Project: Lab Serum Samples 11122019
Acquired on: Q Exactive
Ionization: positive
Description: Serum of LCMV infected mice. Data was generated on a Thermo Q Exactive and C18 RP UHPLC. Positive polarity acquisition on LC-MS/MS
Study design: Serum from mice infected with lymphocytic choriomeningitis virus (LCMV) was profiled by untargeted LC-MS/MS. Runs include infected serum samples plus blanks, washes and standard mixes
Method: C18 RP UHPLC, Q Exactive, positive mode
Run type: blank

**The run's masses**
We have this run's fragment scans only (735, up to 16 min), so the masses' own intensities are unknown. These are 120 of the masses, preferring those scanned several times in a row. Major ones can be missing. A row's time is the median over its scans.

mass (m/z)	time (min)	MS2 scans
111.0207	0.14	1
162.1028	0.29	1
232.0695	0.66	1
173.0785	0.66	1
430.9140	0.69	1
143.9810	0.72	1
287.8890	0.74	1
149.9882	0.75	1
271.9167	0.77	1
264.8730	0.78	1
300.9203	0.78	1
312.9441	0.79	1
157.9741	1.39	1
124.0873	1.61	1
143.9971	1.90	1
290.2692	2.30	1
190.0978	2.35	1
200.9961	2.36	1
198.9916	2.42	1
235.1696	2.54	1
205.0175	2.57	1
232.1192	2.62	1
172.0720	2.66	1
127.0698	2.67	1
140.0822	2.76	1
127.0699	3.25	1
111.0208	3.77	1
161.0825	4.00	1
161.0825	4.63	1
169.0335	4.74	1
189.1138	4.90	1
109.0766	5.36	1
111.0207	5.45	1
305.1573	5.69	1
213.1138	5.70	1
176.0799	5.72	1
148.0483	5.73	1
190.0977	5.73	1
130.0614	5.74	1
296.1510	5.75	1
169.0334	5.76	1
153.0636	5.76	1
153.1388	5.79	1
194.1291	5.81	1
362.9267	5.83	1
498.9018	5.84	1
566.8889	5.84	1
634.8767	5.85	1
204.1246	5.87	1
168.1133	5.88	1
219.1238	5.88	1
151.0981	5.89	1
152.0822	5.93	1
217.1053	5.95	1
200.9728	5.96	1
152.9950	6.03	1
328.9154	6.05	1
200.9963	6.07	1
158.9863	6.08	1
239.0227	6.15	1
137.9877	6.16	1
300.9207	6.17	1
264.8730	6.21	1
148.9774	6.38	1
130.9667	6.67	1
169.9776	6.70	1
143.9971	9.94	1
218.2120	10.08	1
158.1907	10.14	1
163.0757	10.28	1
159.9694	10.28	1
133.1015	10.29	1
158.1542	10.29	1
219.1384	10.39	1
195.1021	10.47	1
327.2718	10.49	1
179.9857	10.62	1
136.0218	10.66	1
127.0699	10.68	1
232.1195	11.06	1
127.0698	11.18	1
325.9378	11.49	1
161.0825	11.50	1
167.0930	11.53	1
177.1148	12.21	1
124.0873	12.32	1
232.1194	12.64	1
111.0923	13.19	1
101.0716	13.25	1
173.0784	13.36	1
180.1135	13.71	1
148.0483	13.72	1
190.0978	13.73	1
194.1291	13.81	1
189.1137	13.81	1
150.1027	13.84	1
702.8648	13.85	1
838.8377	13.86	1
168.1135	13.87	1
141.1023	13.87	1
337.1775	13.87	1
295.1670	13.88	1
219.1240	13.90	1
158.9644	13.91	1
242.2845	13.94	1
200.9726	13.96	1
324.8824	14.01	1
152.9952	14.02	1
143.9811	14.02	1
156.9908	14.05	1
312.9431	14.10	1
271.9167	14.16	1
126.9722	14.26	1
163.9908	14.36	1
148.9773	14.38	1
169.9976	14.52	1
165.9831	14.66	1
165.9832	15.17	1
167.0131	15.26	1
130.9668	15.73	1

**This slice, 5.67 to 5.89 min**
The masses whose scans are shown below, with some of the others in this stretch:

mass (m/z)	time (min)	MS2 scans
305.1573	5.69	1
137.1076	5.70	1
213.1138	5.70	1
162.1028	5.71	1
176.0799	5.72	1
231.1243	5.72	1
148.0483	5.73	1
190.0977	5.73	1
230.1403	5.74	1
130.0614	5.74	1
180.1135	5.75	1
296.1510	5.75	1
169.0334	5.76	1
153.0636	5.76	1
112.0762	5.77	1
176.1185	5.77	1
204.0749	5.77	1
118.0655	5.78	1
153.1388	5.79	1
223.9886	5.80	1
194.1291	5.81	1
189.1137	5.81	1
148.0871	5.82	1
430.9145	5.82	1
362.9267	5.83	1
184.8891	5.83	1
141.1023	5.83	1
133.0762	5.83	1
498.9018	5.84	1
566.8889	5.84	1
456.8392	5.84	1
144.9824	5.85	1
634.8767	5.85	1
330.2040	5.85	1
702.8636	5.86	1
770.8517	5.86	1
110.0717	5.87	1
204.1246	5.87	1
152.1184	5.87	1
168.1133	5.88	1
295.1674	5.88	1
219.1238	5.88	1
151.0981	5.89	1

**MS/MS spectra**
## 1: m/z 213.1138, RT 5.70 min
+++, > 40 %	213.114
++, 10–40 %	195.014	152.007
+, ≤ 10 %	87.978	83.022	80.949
Ion formula C12H13N4+; adduct and structure open. This ion alone may not settle the call.

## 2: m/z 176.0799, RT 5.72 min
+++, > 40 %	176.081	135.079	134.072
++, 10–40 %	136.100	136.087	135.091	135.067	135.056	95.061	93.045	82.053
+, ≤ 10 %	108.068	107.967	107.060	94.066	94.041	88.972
Tentatively N-Acetylhistamine, CC(=O)NCCc1c[nH]cn1 (C7H11N3O, [M+Na]+).
Possible structures for C7H11N3O [M+Na]+ (probability): N-Acetylhistamine, CC(=O)NCCc1c[nH]cn1: 0.64; none of these: 0.36
Peak formulas, by exact mass: m/z 93.045 C5H5N2+ (C2H6NNaO lost); m/z 94.041 C4H4N3+ (C3H7NaO lost); m/z 94.066 C6H8N+ (CH3N2NaO lost); m/z 95.061 C5H7N2+ (C2H4NNaO lost); m/z 107.060 C6H7N2+ (CH4NNaO lost); m/z 108.068 C6H8N2+•; m/z 134.072 C7H8N3+; m/z 135.056 C7H7N2O+; m/z 135.079 C7H9N3+•; m/z 136.087 C7H10N3+ (HNaO lost); m/z 176.081 C7H11N3NaO+ (precursor)

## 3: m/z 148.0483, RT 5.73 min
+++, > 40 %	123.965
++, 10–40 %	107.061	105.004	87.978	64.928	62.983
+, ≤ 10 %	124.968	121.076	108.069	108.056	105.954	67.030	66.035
Small ions: 108.056 C5H6N3+, 67.030 C3H3N2+, 66.035 C4H4N+.

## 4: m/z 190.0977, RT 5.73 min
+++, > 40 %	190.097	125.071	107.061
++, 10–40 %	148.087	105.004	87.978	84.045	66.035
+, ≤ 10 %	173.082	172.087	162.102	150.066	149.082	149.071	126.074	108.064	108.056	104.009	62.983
Likely formula C10H11N3O ([M+H]+, ion C10H12N3O+).
Possible structures for C10H11N3O [M+H]+ (probability): Cc1cc(C)n2c(=O)cc(C)nc2n1 (in silico): 0.16; none of these: 0.84
Peak formulas, by exact mass: m/z 66.035 C4H4N+; m/z 84.045 C4H6NO+; m/z 107.061 C6H7N2+ (C4H5NO lost); m/z 108.056 C5H6N3+ (C5H6O lost); m/z 125.071 C6H9N2O+ (C4H3N lost); m/z 148.087 C8H10N3+ (C2H2O lost); m/z 172.087 C10H10N3+ (H2O lost); m/z 190.097 C10H12N3O+ (precursor)

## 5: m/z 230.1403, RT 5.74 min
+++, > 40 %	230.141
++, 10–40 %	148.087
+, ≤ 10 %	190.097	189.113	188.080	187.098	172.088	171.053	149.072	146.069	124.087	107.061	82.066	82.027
Likely formula C12H15N5 ([M+H]+, ion C12H16N5+). A better scan would help confirm this.
Peak formulas, by exact mass: m/z 107.061 C6H7N2+; m/z 124.087 C6H10N3+; m/z 148.087 C8H10N3+ (C4H6N2 lost); m/z 172.088 C10H10N3+ (C2H6N2 lost); m/z 230.141 C12H16N5+ (precursor)

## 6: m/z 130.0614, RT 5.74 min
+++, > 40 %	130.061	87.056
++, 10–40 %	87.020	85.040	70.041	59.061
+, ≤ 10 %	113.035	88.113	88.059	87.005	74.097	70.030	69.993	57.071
Likely formula C4H7N3O2 ([M+H]+, ion C4H8N3O2+).
Peak formulas, by exact mass: m/z 59.061 C2H7N2+ (C2HNO2 lost); m/z 69.993 C2NO2+ (C2H8N2 lost); m/z 70.030 C3H4NO+ (CH4N2O lost); m/z 85.040 C3H5N2O+ (CH3NO lost); m/z 87.020 C2H3N2O2+ (C2H5N lost); m/z 87.056 C3H7N2O+ (HNCO lost); m/z 113.035 C4H5N2O2+ (NH3 lost); m/z 130.061 C4H8N3O2+ (precursor)

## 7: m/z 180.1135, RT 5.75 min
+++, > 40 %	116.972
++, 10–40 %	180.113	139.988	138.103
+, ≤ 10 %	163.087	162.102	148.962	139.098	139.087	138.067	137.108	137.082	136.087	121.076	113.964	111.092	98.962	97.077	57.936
Best ion formula, uncertain: C9H14N3O+. A better scan would help confirm this. Much of the strong signal is not assigned to this ion.

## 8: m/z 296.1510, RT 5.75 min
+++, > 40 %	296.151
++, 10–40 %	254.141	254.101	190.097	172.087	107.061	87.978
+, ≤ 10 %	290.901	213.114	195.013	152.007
Neutral losses: C2H2O to 254.141. Small ions: 107.061 C6H7N2+.

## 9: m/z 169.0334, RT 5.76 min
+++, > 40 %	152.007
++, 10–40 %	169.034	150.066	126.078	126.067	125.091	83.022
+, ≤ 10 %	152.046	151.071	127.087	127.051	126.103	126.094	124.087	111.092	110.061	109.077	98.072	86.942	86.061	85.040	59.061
[M+Na]+ of C3H6N4O3; a weak lead is Triuret, NC(=O)NC(=O)NC(N)=O or something close to it. Likely class: Organic carbonic acids and derivatives.
Possible structures for C3H6N4O3 [M+Na]+ (probability): Triuret, NC(=O)NC(=O)NC(N)=O: 0.43; none of these: 0.57
Peak formulas, by exact mass: m/z 85.040 C3H5N2O+ (HN2NaO2 lost); m/z 152.007 C3H3N3NaO3+ (NH3 lost); m/z 169.034 C3H6N4NaO3+ (precursor)

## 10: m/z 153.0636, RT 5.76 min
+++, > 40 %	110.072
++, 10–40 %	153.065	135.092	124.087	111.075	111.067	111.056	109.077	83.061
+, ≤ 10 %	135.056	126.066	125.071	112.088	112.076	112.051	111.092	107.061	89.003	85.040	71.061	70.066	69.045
Small ions: 112.051 C4H6N3O+, 111.067 C4H7N4+, 111.056 C5H7N2O+, 83.061 C4H7N2+.

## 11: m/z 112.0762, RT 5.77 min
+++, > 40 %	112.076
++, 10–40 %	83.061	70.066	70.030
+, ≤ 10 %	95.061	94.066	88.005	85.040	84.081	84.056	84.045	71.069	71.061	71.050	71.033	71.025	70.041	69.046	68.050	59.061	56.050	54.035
Likely formula C6H9NO ([M+H]+, ion C6H10NO+).
Peak formulas, by exact mass: m/z 54.035 C3H4N+ (C3H6O lost); m/z 68.050 C4H6N+ (C2H4O lost); m/z 70.030 C3H4NO+ (C3H6 lost); m/z 70.066 C4H8N+ (C2H2O lost); m/z 71.050 C4H7O+ (C2H3N lost); m/z 84.045 C4H6NO+ (C2H4 lost); m/z 84.081 C5H10N+ (CO lost); m/z 94.066 C6H8N+ (H2O lost); m/z 112.076 C6H10NO+ (precursor)

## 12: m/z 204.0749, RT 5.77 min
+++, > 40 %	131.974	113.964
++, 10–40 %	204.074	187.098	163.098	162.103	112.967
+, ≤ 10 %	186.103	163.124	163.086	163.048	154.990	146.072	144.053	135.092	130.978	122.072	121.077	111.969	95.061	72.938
Best ion formula, uncertain: C8H11N3NaO2+. This ion alone may not settle the call.

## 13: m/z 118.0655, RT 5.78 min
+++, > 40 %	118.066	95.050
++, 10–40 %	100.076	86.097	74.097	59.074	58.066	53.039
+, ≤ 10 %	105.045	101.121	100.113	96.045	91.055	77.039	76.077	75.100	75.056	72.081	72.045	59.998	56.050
Ion formula C8H8N+; adduct and structure open.

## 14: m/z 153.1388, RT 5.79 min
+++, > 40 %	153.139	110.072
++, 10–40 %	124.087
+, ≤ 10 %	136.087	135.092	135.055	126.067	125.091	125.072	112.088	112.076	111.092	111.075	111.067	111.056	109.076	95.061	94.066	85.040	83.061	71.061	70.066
Best ion formula, uncertain: C9H17N2+. A better scan would help confirm this.

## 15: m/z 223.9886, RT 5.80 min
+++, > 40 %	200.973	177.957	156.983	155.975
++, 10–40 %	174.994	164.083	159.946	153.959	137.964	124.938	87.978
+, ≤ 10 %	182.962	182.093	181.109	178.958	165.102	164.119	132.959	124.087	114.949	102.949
Likely inorganic or metal-containing ion.

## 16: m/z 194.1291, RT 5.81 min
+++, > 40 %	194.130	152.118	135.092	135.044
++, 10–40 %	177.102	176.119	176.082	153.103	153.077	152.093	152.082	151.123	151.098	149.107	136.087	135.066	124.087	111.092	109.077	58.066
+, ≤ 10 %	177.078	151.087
Best ion formula, uncertain: C10H16N3O+.
Peak formulas, by exact mass: m/z 58.066 C3H8N+; m/z 109.077 C6H9N2+ (C4H7NO lost); m/z 111.092 C6H11N2+ (C4H5NO lost); m/z 124.087 C6H10N3+ (C4H6O lost); m/z 135.092 C8H11N2+ (C2H5NO lost); m/z 136.087 C7H10N3+ (C3H6O lost); m/z 149.107 C9H13N2+ (CH3NO lost); m/z 151.087 C8H11N2O+ (C2H5N lost); m/z 152.082 C7H10N3O+ (C3H6 lost); m/z 152.118 C8H14N3+ (C2H2O lost); m/z 153.103 C8H13N2O+ (C2H3N lost); m/z 176.119 C10H14N3+ (H2O lost); m/z 177.102 C10H13N2O+ (NH3 lost); m/z 194.130 C10H16N3O+ (precursor)

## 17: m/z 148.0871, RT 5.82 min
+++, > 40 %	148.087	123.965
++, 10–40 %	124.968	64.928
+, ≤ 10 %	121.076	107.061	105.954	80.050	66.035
Best ion formula, uncertain: C8H10N3+.

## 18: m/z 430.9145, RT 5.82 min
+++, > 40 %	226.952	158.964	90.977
Likely salt cluster ion.

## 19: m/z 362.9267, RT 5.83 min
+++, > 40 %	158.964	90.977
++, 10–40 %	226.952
Likely salt cluster ion.

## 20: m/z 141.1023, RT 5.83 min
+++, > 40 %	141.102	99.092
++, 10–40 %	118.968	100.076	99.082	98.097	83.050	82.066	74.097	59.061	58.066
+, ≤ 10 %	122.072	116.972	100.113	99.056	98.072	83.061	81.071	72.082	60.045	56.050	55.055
Likely formula C7H12N2O ([M+H]+, ion C7H13N2O+).
Peak formulas, by exact mass: m/z 55.055 C4H7+ (C3H6N2O lost); m/z 56.050 C3H6N+ (C4H7NO lost); m/z 58.066 C3H8N+ (C4H5NO lost); m/z 59.061 C2H7N2+ (C5H6O lost); m/z 60.045 C2H6NO+ (C5H7N lost); m/z 72.082 C4H10N+ (C3H3NO lost); m/z 74.097 C4H12N+ (C3HNO lost); m/z 81.071 C6H9+ (CH4N2O lost); m/z 82.066 C5H8N+ (C2H5NO lost); m/z 83.050 C5H7O+ (C2H6N2 lost); m/z 83.061 C4H7N2+ (C3H6O lost); m/z 98.097 C6H12N+ (HNCO lost); m/z 99.056 C4H7N2O+ (C3H6 lost); m/z 99.082 C6H11O+ (CH2N2 lost); m/z 99.092 C5H11N2+ (C2H2O lost); m/z 100.076 C5H10NO+ (C2H3N lost); m/z 141.102 C7H13N2O+ (precursor)

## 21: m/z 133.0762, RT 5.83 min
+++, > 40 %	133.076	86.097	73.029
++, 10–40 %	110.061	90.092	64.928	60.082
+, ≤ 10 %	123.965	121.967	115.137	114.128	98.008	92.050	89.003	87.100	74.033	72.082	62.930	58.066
Ion formula C8H9N2+; adduct and structure open. Possibly formed in the source. Much of the strong signal is not assigned to this ion.

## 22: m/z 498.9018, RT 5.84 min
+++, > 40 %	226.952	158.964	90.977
Likely salt cluster ion.

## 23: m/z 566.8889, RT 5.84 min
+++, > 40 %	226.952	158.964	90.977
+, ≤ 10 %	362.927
Likely salt cluster ion.

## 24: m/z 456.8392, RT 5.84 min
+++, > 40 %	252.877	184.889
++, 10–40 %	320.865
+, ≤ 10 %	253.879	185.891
Likely inorganic or metal-containing ion.

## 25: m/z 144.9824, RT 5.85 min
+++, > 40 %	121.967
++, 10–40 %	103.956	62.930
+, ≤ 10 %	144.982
Likely inorganic or metal-containing ion.

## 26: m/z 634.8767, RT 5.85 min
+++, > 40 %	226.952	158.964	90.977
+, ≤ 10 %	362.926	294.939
Likely salt cluster ion.

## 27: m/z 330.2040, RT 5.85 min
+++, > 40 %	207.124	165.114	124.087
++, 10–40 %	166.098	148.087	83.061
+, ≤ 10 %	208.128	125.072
Small ions: 166.098 C8H12N3O+, 165.114 C8H13N4+, 124.087 C6H10N3+, 83.061 C4H7N2+.

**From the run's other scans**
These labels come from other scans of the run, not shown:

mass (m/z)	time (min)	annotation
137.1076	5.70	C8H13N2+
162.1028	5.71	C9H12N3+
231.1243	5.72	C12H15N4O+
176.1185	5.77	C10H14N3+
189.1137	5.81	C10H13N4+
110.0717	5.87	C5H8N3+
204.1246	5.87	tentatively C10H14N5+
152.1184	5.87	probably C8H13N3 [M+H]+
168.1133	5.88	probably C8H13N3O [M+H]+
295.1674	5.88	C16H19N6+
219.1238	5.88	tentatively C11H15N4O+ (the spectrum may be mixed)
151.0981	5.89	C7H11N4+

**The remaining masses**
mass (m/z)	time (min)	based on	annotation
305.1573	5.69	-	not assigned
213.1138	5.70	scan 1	probably C12H13N4+
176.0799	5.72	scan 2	tentatively N-Acetylhistamine, C7H11N3O [M+Na]+
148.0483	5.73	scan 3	not assigned
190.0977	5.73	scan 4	probably C10H11N3O [M+H]+
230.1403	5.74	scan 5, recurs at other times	probably C12H15N5 [M+H]+ (perhaps background, or a peak's tail)
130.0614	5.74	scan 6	probably C4H7N3O2 [M+H]+
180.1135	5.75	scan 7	tentatively C9H14N3O+ (the spectrum may be mixed)
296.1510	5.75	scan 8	not assigned
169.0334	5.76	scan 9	tentatively Triuret or an isomer, C3H6N4O3 [M+Na]+
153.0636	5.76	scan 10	not assigned
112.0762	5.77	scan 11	probably C6H9NO [M+H]+
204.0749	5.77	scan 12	tentatively C8H11N3NaO2+
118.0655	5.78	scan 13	probably C8H8N+
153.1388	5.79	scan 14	tentatively C9H17N2+
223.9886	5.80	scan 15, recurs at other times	probably an inorganic or metal-containing ion (perhaps background, or a peak's tail)
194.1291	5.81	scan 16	tentatively C10H16N3O+
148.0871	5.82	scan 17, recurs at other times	tentatively C8H10N3+ (perhaps background, or a peak's tail)
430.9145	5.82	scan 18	probably a salt cluster ion
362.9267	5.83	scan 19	probably a salt cluster ion
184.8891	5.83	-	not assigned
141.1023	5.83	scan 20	probably C7H12N2O [M+H]+
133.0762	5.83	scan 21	probably C8H9N2+ (the spectrum may be mixed)
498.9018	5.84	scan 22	probably a salt cluster ion
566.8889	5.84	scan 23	probably a salt cluster ion
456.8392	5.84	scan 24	probably an inorganic or metal-containing ion
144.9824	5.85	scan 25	probably an inorganic or metal-containing ion
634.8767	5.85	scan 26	probably a salt cluster ion
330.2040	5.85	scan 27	not assigned
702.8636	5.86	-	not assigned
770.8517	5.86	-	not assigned